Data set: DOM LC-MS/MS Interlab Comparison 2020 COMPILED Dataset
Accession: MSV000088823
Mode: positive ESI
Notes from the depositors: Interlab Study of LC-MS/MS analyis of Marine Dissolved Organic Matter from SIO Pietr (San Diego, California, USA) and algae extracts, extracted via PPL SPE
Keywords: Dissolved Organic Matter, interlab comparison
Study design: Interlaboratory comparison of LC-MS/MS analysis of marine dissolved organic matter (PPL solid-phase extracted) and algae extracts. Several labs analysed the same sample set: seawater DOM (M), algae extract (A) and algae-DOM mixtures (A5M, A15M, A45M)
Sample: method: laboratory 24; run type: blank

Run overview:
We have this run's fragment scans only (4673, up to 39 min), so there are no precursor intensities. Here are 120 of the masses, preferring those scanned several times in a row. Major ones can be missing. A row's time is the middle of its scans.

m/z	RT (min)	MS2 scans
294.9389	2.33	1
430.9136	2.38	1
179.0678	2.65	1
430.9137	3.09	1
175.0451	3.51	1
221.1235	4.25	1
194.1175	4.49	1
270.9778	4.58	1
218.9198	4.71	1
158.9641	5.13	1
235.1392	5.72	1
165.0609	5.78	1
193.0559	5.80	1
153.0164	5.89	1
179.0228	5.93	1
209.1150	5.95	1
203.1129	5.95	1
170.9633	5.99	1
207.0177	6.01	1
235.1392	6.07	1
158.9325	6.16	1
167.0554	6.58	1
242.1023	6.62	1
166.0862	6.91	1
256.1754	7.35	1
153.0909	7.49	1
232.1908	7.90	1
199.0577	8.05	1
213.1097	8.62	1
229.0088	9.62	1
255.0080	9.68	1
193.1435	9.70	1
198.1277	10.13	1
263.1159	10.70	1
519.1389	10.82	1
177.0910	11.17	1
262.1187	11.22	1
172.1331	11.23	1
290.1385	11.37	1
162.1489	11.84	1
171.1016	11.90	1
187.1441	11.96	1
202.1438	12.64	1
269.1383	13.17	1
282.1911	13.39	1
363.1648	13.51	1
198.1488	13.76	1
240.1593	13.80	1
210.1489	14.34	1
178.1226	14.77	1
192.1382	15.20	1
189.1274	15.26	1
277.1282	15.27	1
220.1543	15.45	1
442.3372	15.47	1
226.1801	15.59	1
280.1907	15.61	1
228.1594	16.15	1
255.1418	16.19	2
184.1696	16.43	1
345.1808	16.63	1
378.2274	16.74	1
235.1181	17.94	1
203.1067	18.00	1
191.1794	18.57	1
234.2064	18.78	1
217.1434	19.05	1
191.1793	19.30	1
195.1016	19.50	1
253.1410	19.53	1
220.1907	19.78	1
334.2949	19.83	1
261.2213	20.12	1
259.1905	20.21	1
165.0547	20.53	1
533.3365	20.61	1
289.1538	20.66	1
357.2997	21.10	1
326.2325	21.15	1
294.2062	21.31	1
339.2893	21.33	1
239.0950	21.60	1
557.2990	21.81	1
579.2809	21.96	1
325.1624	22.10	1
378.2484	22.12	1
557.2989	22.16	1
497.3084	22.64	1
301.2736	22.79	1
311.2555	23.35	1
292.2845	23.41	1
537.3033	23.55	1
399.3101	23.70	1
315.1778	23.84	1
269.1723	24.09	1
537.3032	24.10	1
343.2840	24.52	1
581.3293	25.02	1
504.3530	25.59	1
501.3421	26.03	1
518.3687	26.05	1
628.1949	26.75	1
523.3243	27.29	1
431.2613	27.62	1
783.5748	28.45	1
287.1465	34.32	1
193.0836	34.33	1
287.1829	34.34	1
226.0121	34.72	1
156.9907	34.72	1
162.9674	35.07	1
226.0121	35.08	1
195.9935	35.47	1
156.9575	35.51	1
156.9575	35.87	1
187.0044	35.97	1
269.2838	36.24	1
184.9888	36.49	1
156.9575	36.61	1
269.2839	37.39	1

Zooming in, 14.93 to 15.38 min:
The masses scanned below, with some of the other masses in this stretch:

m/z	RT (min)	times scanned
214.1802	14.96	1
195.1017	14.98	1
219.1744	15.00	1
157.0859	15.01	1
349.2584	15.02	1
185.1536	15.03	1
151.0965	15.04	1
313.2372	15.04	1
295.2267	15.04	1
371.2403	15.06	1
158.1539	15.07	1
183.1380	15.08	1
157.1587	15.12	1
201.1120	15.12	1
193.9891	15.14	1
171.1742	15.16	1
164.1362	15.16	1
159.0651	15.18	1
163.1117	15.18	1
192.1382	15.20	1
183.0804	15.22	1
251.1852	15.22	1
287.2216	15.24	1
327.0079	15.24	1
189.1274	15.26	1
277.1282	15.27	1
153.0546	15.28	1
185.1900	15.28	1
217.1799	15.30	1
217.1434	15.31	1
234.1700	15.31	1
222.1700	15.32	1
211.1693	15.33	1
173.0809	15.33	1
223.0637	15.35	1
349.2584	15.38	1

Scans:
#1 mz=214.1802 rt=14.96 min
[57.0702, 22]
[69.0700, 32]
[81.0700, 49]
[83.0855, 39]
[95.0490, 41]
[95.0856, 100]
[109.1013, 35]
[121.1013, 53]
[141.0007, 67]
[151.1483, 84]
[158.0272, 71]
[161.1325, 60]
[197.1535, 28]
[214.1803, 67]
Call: Ion C12H24NO2+, likely [M+NH4]+ of C12H20O2; structure open.
Fragment ions: 214.1803 C12H24NO2+ (precursor); 197.1535 C12H21O2+ (loss of NH3); 161.1325 C12H17+ (loss of 2 H2O + NH3); 151.1483 C11H19+ (loss of CH5NO2); 121.1013 C9H13+; 109.1013 C8H13+; 95.0856 C7H11+; 95.0490 C6H7O+; 83.0855 C6H11+; 81.0700 C6H9+; 69.0700 C5H9+; 57.0702 C4H9+

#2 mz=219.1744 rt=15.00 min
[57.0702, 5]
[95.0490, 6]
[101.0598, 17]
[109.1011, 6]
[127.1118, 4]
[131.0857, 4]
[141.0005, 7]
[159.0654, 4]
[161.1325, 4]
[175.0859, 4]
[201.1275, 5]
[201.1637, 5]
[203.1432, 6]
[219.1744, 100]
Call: Ion C15H23O+, likely [M+H]+ of C15H22O; structure open.
Fragment ions: 219.1744 C15H23O+ (precursor); 203.1432 C14H19O+ (loss of CH4); 201.1637 C15H21+ (loss of H2O); 161.1325 C12H17+ (loss of C3H6O); 131.0857 C10H11+ (loss of C5H12O); 127.1118 C8H15O+ (loss of C7H8); 109.1011 C8H13+; 95.0490 C6H7O+; 57.0702 C4H9+

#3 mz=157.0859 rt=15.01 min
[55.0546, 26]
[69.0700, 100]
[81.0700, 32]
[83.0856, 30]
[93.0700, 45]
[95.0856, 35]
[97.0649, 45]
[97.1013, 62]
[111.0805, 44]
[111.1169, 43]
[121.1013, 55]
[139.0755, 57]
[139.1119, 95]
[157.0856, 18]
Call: Ion C8H13O3+, likely [M+H]+ of C8H12O3; structure open.
Fragment ions: 157.0856 C8H13O3+ (precursor); 139.0755 C8H11O2+ (loss of H2O); 111.0805 C7H11O+ (loss of CH2O2); 97.0649 C6H9O+ (loss of C2H4O2); 95.0856 C7H11+ (loss of CH2O3); 93.0700 C7H9+ (loss of CH2O2 + H2O); 83.0856 C6H11+ (loss of C2H2O3); 81.0700 C6H9+ (loss of C2H4O3); 69.0700 C5H9+ (loss of C3H4O3); 55.0546 C4H7+

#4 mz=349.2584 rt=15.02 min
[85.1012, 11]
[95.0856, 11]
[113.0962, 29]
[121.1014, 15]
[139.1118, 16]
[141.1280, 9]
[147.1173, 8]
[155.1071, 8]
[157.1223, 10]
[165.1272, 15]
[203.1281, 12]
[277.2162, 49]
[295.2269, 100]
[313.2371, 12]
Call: Ion C18H37O6+, likely [M+H]+ of C18H36O6; structure open.
Ranked candidates for C18H36O6 [M+H]+: 9,10,12,13-Tetrahydroxyoctadecanoic acid, CCCCCC(O)C(O)CC(O)C(O)CCCCCCCC(=O)O 0.34; Tetrasclerol E, CCCC(O)C(O)CCC(O)C(O)CCCCCCCCC(=O)O 0.06; something else 0.60
Fragment ions: 313.2371 C18H33O4+ (loss of 2 H2O); 295.2269 C18H31O3+ (loss of 3 H2O); 277.2162 C18H29O2+; 203.1281 C10H19O4+; 165.1272 C11H17O+; 157.1223 C9H17O2+; 155.1071 C9H15O2+; 147.1173 C11H15+; 141.1280 C9H17O+; 139.1118 C9H15O+; 121.1014 C9H13+; 113.0962 C7H13O+; 95.0856 C7H11+; 85.1012 C6H13+

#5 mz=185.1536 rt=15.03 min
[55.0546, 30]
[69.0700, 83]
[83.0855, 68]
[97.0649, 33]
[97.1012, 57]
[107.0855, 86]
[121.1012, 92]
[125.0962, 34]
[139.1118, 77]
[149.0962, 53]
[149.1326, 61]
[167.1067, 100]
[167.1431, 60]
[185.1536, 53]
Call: The ion is C11H21O2+.
Fragment ions: 185.1536 C11H21O2+ (precursor); 167.1431 C11H19O+ (loss of H2O); 149.1326 C11H17+ (loss of 2 H2O); 139.1118 C9H15O+ (loss of C2H6O); 125.0962 C8H13O+ (loss of C3H8O); 121.1012 C9H13+; 107.0855 C8H11+; 97.1012 C7H13+ (loss of C4H8O2); 97.0649 C6H9O+ (loss of C5H12O); 83.0855 C6H11+; 69.0700 C5H9+; 55.0546 C4H7+

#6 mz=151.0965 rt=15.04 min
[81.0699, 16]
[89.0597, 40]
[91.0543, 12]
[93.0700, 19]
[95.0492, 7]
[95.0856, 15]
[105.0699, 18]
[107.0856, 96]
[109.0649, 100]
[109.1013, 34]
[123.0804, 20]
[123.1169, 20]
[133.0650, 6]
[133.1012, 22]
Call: Ion C6H15O4+, likely [M+H]+ of C6H14O4; structure open. Much of the strong signal is not assigned to this ion.

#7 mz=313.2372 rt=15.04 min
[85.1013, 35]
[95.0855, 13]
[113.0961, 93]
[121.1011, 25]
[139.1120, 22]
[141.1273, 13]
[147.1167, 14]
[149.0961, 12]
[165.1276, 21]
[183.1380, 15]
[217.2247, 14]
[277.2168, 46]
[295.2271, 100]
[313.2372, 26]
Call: Appears at about the same time as scan 4, and together they fit one molecule, C18H36O6, as [M+H]+ there and [M+H-2H2O]+ here. That would make the ion C18H33O4+.
Fragment ions: 313.2372 C18H33O4+ (precursor); 295.2271 C18H31O3+ (loss of H2O); 277.2168 C18H29O2+ (loss of 2 H2O); 183.1380 C11H19O2+; 165.1276 C11H17O+; 149.0961 C10H13O+; 147.1167 C11H15+; 141.1273 C9H17O+; 139.1120 C9H15O+; 121.1011 C9H13+; 113.0961 C7H13O+; 95.0855 C7H11+; 85.1013 C6H13+

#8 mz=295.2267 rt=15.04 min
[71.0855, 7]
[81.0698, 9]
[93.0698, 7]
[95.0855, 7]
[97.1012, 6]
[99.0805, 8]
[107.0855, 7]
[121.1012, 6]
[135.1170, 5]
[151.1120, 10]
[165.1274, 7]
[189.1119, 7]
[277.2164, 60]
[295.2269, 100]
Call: The ion is C18H31O3+.
Fragment ions: 295.2269 C18H31O3+ (precursor); 277.2164 C18H29O2+ (loss of H2O); 165.1274 C11H17O+; 151.1120 C10H15O+; 135.1170 C10H15+; 121.1012 C9H13+; 107.0855 C8H11+; 99.0805 C6H11O+; 97.1012 C7H13+; 95.0855 C7H11+; 93.0698 C7H9+; 81.0698 C6H9+; 71.0855 C5H11+

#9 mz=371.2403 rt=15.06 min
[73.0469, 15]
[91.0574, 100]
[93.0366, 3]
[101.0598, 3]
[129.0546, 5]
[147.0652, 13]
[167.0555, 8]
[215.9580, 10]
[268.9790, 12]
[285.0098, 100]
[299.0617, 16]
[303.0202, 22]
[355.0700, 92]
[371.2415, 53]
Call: Appears at about the same time as scan 4, and the two masses fit one molecule, C18H36O6, as [M+H]+ there and [M+Na]+ here. The ion is then C18H36NaO6+.

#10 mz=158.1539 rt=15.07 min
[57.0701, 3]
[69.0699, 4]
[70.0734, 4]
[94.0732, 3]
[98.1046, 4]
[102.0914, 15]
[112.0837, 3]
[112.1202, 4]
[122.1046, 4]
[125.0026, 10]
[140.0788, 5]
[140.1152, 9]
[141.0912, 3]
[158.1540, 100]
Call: Ion C9H20NO+, likely [M+H]+ of C9H19NO; structure open.

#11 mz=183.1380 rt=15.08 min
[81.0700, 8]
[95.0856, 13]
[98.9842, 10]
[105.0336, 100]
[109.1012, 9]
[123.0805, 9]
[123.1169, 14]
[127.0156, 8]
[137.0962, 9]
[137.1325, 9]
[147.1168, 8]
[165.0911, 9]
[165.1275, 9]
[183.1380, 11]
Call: Ion C11H19O2+, likely [M+H]+ of C11H18O2; structure open. Much of the strong signal is not assigned to this ion.

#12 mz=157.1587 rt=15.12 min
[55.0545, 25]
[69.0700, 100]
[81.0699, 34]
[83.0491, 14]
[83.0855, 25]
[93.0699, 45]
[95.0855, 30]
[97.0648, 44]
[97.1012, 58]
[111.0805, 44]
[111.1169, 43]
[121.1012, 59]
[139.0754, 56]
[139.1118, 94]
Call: Ion C10H21O+, likely [M+H]+ of C10H20O; structure open.

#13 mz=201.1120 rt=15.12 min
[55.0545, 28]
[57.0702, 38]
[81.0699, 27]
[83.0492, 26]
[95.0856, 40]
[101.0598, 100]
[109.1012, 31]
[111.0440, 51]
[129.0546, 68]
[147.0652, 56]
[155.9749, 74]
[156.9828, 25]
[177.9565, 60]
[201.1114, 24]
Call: Possibly a dimer of the ion at 101.0598. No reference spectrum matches. Formula: undetermined. Mass differences fit C6H10O4 to 55.0545. Fragments with one fitting formula: 147.0652 C6H11O4+, 129.0546 C6H9O3+, 111.0440 C6H7O2+, 109.1012 C8H13+, 101.0598 C5H9O2+, 95.0856 C7H11+, 83.0492 C5H7O+, 81.0699 C6H9+, 57.0702 C4H9+, 55.0545 C4H7+.

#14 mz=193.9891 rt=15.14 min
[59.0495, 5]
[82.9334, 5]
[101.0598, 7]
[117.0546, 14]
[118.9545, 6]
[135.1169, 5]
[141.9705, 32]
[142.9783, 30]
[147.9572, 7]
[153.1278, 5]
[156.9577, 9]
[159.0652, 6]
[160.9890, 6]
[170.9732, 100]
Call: Likely inorganic or metal-containing ion.

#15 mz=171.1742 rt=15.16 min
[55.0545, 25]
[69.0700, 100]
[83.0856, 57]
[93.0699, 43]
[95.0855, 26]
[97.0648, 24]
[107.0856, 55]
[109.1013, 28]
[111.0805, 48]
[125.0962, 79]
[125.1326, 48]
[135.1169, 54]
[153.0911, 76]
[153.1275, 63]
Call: Ion C11H23O+, likely [M+H]+ of C11H22O; structure open. Much of the strong signal is not assigned to this ion.

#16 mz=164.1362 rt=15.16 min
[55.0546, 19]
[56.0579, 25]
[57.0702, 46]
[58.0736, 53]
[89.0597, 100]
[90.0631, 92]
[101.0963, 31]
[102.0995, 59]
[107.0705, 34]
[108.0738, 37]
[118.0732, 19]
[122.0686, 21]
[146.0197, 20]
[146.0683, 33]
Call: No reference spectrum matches. Formula: undetermined. Mass differences fit C4H8 to 108.0738.

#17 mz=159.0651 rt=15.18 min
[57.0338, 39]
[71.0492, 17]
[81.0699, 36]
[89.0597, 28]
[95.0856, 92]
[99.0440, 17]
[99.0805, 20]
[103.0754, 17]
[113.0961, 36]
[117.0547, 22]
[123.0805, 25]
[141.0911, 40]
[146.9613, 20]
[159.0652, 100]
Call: Ion C7H11O4+, likely [M+H]+ of C7H10O4; structure open.

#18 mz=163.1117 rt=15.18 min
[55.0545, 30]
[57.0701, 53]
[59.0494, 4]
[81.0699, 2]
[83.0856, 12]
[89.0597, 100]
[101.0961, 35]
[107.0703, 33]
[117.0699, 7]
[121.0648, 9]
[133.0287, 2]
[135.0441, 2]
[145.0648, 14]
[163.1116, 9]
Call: The ion is C11H15O+.

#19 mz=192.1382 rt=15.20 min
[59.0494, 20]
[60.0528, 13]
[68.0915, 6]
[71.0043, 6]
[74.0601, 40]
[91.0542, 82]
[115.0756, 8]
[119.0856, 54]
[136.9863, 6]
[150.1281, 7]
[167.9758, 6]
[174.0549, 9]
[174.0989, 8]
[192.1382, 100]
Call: Ion C12H18NO+, likely [M+H]+ of C12H17NO; structure open. Class: Benzene and substituted derivatives.
Ranked candidates for C12H17NO [M+H]+: N-methyl-N-(1-phenylpropan-2-yl)acetamide, CC(=O)N(C)C(C)Cc1ccccc1 0.48; something else 0.52
Fragment ions: 192.1382 C12H18NO+ (precursor); 150.1281 C10H16N+ (loss of C2H2O); 119.0856 C9H11+ (loss of C3H7NO); 91.0542 C7H7+; 74.0601 C3H8NO+; 59.0494 C3H7O+

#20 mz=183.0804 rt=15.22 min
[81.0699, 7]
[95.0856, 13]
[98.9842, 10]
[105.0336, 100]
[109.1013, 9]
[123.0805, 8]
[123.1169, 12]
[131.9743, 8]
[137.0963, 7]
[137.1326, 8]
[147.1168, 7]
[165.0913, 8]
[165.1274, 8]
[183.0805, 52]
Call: [M+H]+ of C13H10O; a weak lead is Benzophenone, O=C(c1ccccc1)c1ccccc1 or something close to it.
Ranked candidates for C13H10O [M+H]+: Benzophenone, O=C(c1ccccc1)c1ccccc1 0.36; something else 0.64
Fragment ions: 183.0805 C13H11O+ (precursor); 105.0336 C7H5O+ (loss of C6H6)

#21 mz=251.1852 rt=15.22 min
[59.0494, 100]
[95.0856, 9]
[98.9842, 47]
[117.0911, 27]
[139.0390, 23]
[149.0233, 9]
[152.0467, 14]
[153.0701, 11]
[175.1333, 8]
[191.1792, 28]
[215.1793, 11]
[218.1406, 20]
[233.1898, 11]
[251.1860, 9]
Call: [M+H]+ of C12H26O5; a weak lead is Tetrapropylene glycol, CC(O)COC(C)COC(C)COC(C)CO or something close to it.

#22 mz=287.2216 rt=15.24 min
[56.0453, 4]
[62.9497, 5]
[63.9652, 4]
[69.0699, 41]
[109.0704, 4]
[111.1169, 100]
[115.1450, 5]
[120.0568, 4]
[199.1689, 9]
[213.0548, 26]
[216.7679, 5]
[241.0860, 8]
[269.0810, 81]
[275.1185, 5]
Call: [M+H]+ of C16H30O4, probably 2,2,4-Trimethyl-1,3-pentadienol diisobutyrate, CC(C)C(=O)OCC(C)(C)C(OC(=O)C(C)C)C(C)C.
Ranked candidates for C16H30O4 [M+H]+: 2,2,4-Trimethyl-1,3-pentadienol diisobutyrate, CC(C)C(=O)OCC(C)(C)C(OC(=O)C(C)C)C(C)C 0.71; 2,4,4-trimethylpentane-1,3-diyl bis(2-methylpropanoate), CC(C)C(=O)OCC(C)C(OC(=O)C(C)C)C(C)(C)C 0.03; something else 0.26
Fragment ions: 199.1689 C12H23O2+ (loss of C4H8O2); 111.1169 C8H15+; 69.0699 C5H9+

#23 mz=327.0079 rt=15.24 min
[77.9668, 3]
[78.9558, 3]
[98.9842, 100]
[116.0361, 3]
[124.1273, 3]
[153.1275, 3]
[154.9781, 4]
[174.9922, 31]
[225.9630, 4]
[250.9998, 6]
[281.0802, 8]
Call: Tentative composition C9H19Cl3O4P+.
Ranked candidates for C9H18Cl3O4P [M+H]+: Tris(2-chloropropyl) phosphate, CC(Cl)COP(=O)(OCC(C)Cl)OCC(C)Cl 0.19; Tris(1-chloro-2-propyl)phosphate, CC(CCl)OP(=O)(OC(C)CCl)OC(C)CCl 0.17; bis(1-chloropropan-2-yl) 2-chloropropyl phosphate, CC(Cl)COP(=O)(OC(C)CCl)OC(C)CCl 0.06; 1-chloropropan-2-yl bis(2-chloropropyl) phosphate, CC(Cl)COP(=O)(OCC(C)Cl)OC(C)CCl 0.04; Tris(3-chloropropyl) phosphate, O=P(OCCCCl)(OCCCCl)OCCCCl 0.04; something else 0.50

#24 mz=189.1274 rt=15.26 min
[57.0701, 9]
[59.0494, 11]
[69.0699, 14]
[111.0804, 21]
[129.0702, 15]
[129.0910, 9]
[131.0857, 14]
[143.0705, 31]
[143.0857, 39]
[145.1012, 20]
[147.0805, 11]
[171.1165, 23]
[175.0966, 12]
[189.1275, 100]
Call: The ion is C13H17O+.
Fragment ions: 189.1275 C13H17O+ (precursor); 171.1165 C13H15+ (loss of H2O); 147.0805 C10H11O+ (loss of C3H6); 145.1012 C11H13+ (loss of C2H4O); 143.0857 C11H11+ (loss of C2H6O); 131.0857 C10H11+ (loss of C3H6O); 129.0702 C10H9+ (loss of C3H8O); 111.0804 C7H11O+ (loss of C6H6); 69.0699 C5H9+; 59.0494 C3H7O+; 57.0701 C4H9+

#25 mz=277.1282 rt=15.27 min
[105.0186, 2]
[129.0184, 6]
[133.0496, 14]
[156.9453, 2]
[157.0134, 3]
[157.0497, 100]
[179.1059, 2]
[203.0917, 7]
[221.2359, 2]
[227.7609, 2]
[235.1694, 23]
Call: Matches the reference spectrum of Triethyl citrate. Formula C12H20O7, ion [M+H]+, structure CCOC(=O)CC(O)(CC(=O)OCC)C(=O)OCC. Class: Carboxylic acids and derivatives.
Fragment ions: 203.0917 C9H15O5+ (loss of C3H6O2); 157.0497 C7H9O4+; 133.0496 C5H9O4+; 129.0184 C5H5O4+; 105.0186 C3H5O4+

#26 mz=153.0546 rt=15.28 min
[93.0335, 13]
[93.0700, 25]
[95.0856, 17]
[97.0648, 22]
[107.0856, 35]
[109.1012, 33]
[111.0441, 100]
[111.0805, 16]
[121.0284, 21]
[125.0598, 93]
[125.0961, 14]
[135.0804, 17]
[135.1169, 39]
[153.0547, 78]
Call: Ion C8H9O3+, likely [M+H]+ of C8H8O3; structure open.
Fragment ions: 153.0547 C8H9O3+ (precursor); 125.0598 C7H9O2+ (loss of CO); 121.0284 C7H5O2+ (loss of CH4O); 111.0441 C6H7O2+ (loss of C2H2O); 97.0648 C6H9O+ (loss of C2O2); 93.0335 C6H5O+ (loss of C2H4O2)

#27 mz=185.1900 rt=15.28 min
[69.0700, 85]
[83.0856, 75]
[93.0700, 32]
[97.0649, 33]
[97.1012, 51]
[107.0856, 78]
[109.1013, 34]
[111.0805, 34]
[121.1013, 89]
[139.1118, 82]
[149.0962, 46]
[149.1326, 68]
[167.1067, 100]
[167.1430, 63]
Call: Ion C12H25O+, likely [M+H]+ of C12H24O; structure open. Much of the strong signal is not assigned to this ion.

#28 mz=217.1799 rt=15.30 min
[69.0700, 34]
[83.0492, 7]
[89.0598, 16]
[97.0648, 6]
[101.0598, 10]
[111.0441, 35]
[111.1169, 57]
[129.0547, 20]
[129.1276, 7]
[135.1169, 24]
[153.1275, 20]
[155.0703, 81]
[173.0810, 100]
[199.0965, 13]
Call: Ion C12H25O3+, likely [M+H]+ of C12H24O3; structure open.

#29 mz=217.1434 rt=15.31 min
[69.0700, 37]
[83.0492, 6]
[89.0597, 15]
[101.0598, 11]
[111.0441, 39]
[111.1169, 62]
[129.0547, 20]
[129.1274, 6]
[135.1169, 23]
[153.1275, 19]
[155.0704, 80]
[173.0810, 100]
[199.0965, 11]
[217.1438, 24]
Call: The ion is C11H21O4+.
Fragment ions: 217.1438 C11H21O4+ (precursor); 173.0810 C8H13O4+ (loss of C3H8); 155.0704 C8H11O3+; 153.1275 C10H17O+ (loss of CH2O2 + H2O); 135.1169 C10H15+; 129.1274 C8H17O+ (loss of C3H4O3); 129.0547 C6H9O3+ (loss of C5H12O); 111.1169 C8H15+; 111.0441 C6H7O2+; 101.0598 C5H9O2+; 89.0597 C4H9O2+; 83.0492 C5H7O+; 69.0700 C5H9+

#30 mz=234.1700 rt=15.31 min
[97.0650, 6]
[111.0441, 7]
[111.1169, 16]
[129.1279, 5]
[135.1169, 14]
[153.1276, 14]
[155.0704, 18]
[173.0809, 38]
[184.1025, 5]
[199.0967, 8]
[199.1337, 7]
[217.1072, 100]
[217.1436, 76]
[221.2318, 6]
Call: The ion is C11H24NO4+. Another ion of the same compound would help confirm this. Much of the strong signal is not assigned to this ion.

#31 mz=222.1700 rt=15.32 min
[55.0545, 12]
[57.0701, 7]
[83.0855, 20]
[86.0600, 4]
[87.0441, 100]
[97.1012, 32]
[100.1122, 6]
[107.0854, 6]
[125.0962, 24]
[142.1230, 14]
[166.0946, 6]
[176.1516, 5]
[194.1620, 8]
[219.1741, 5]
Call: Tentative composition C10H24NO4+.
Fragment ions: 142.1230 C8H16NO+; 125.0962 C8H13O+; 107.0854 C8H11+; 100.1122 C6H14N+; 97.1012 C7H13+; 87.0441 C4H7O2+; 86.0600 C4H8NO+; 83.0855 C6H11+; 57.0701 C4H9+; 55.0545 C4H7+

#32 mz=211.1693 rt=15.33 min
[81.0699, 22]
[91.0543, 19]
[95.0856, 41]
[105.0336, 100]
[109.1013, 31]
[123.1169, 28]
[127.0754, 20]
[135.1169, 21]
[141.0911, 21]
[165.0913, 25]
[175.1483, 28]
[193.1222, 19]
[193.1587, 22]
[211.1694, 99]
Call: Ion C13H23O2+, likely [M+H]+ of C13H22O2; structure open.
Fragment ions: 211.1694 C13H23O2+ (precursor); 193.1587 C13H21O+ (loss of H2O); 175.1483 C13H19+ (loss of 2 H2O); 141.0911 C8H13O2+ (loss of C5H10); 135.1169 C10H15+ (loss of C3H8O2); 127.0754 C7H11O2+ (loss of C6H12); 123.1169 C9H15+ (loss of C4H8O2); 109.1013 C8H13+; 95.0856 C7H11+; 91.0543 C7H7+; 81.0699 C6H9+

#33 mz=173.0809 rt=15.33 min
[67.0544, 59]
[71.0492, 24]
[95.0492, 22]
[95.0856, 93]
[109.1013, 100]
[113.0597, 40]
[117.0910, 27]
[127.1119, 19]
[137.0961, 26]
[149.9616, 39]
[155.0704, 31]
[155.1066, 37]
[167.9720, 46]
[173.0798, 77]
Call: The ion is C8H13O4+.
Fragment ions: 173.0798 C8H13O4+ (precursor); 155.0704 C8H11O3+ (loss of H2O); 117.0910 C6H13O2+ (loss of C2O2); 113.0597 C6H9O2+ (loss of C2H4O2); 95.0856 C7H11+ (loss of CH2O4); 95.0492 C6H7O+ (loss of C2H6O3); 71.0492 C4H7O+; 67.0544 C5H7+

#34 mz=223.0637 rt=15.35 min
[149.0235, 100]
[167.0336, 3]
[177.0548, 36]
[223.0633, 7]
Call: Likely calcium adduct ion: CaC10H15O3+.

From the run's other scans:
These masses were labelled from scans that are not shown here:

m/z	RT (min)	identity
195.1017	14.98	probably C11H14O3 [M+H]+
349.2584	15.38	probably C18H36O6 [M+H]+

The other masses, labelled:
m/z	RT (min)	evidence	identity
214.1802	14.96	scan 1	probably C12H20O2 [M+NH4]+
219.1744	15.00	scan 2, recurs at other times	probably C15H22O [M+H]+ (perhaps background, or a peak's tail)
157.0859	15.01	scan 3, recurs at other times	probably C8H12O3 [M+H]+ (perhaps background, or a peak's tail)
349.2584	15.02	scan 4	probably C18H36O6 [M+H]+
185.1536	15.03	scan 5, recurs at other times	C11H21O2+ (perhaps background, or a peak's tail)
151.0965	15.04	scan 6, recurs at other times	probably C6H14O4 [M+H]+ (the spectrum may be mixed) (perhaps background, or a peak's tail)
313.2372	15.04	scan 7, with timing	probably [M+H-2H2O]+ of the molecule that gives 349.2584 (C18H36O6)
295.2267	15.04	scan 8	C18H31O3+
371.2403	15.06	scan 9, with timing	probably [M+Na]+ of the molecule that gives 349.2584 (C18H36O6)
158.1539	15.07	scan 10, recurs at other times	probably C9H19NO [M+H]+ (perhaps background, or a peak's tail)
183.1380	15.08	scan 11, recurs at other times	probably C11H18O2 [M+H]+ (the spectrum may be mixed) (perhaps background, or a peak's tail)
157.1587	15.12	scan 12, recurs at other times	probably C10H20O [M+H]+ (perhaps background, or a peak's tail)
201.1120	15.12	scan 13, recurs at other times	unknown (perhaps background, or a peak's tail)
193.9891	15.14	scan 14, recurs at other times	probably an inorganic or metal-containing ion (perhaps background, or a peak's tail)
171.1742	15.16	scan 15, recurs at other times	probably C11H22O [M+H]+ (the spectrum may be mixed) (perhaps background, or a peak's tail)
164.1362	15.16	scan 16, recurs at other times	unknown (perhaps background, or a peak's tail)
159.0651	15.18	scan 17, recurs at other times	probably C7H10O4 [M+H]+ (perhaps background, or a peak's tail)
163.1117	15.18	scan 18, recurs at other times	probably C11H15O+ (perhaps background, or a peak's tail)
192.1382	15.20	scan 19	probably C12H17NO [M+H]+
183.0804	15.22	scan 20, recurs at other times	tentatively Benzophenone or an isomer, C13H10O [M+H]+, usually a lab contaminant (perhaps background, or a peak's tail)
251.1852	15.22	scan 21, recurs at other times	tentatively Tetrapropylene glycol or an isomer, C12H26O5 [M+H]+, usually a lab contaminant (perhaps background, or a peak's tail)
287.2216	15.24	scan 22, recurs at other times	likely 2,2,4-Trimethyl-1,3-pentadienol diisobutyrate, C16H30O4 [M+H]+, usually a lab contaminant (perhaps background, or a peak's tail)
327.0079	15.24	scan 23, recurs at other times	tentatively C9H19Cl3O4P+ (perhaps background, or a peak's tail)
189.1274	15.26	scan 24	C13H17O+
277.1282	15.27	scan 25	putatively Triethyl citrate, C12H20O7 [M+H]+, usually a lab contaminant
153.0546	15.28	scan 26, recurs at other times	probably C8H8O3 [M+H]+ (perhaps background, or a peak's tail)
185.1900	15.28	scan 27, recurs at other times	probably C12H24O [M+H]+ (the spectrum may be mixed) (perhaps background, or a peak's tail)
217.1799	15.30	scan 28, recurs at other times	probably C12H24O3 [M+H]+ (perhaps background, or a peak's tail)
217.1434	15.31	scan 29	C11H21O4+
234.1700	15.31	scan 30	probably C11H24NO4+ (the spectrum may be mixed)
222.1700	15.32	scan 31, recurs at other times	tentatively C10H24NO4+ (perhaps background, or a peak's tail)
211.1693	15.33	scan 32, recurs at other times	probably C13H22O2 [M+H]+ (perhaps background, or a peak's tail)
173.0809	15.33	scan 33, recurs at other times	C8H13O4+ (perhaps background, or a peak's tail)
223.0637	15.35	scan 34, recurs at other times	probably a calcium adduct ion (perhaps background, or a peak's tail)

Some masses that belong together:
- At 15.02 min, 3 masses probably come from one molecule, C18H36O6: 349.2584 [M+H]+, 371.2403 [M+Na]+ and 313.2372 [M+H-2H2O]+.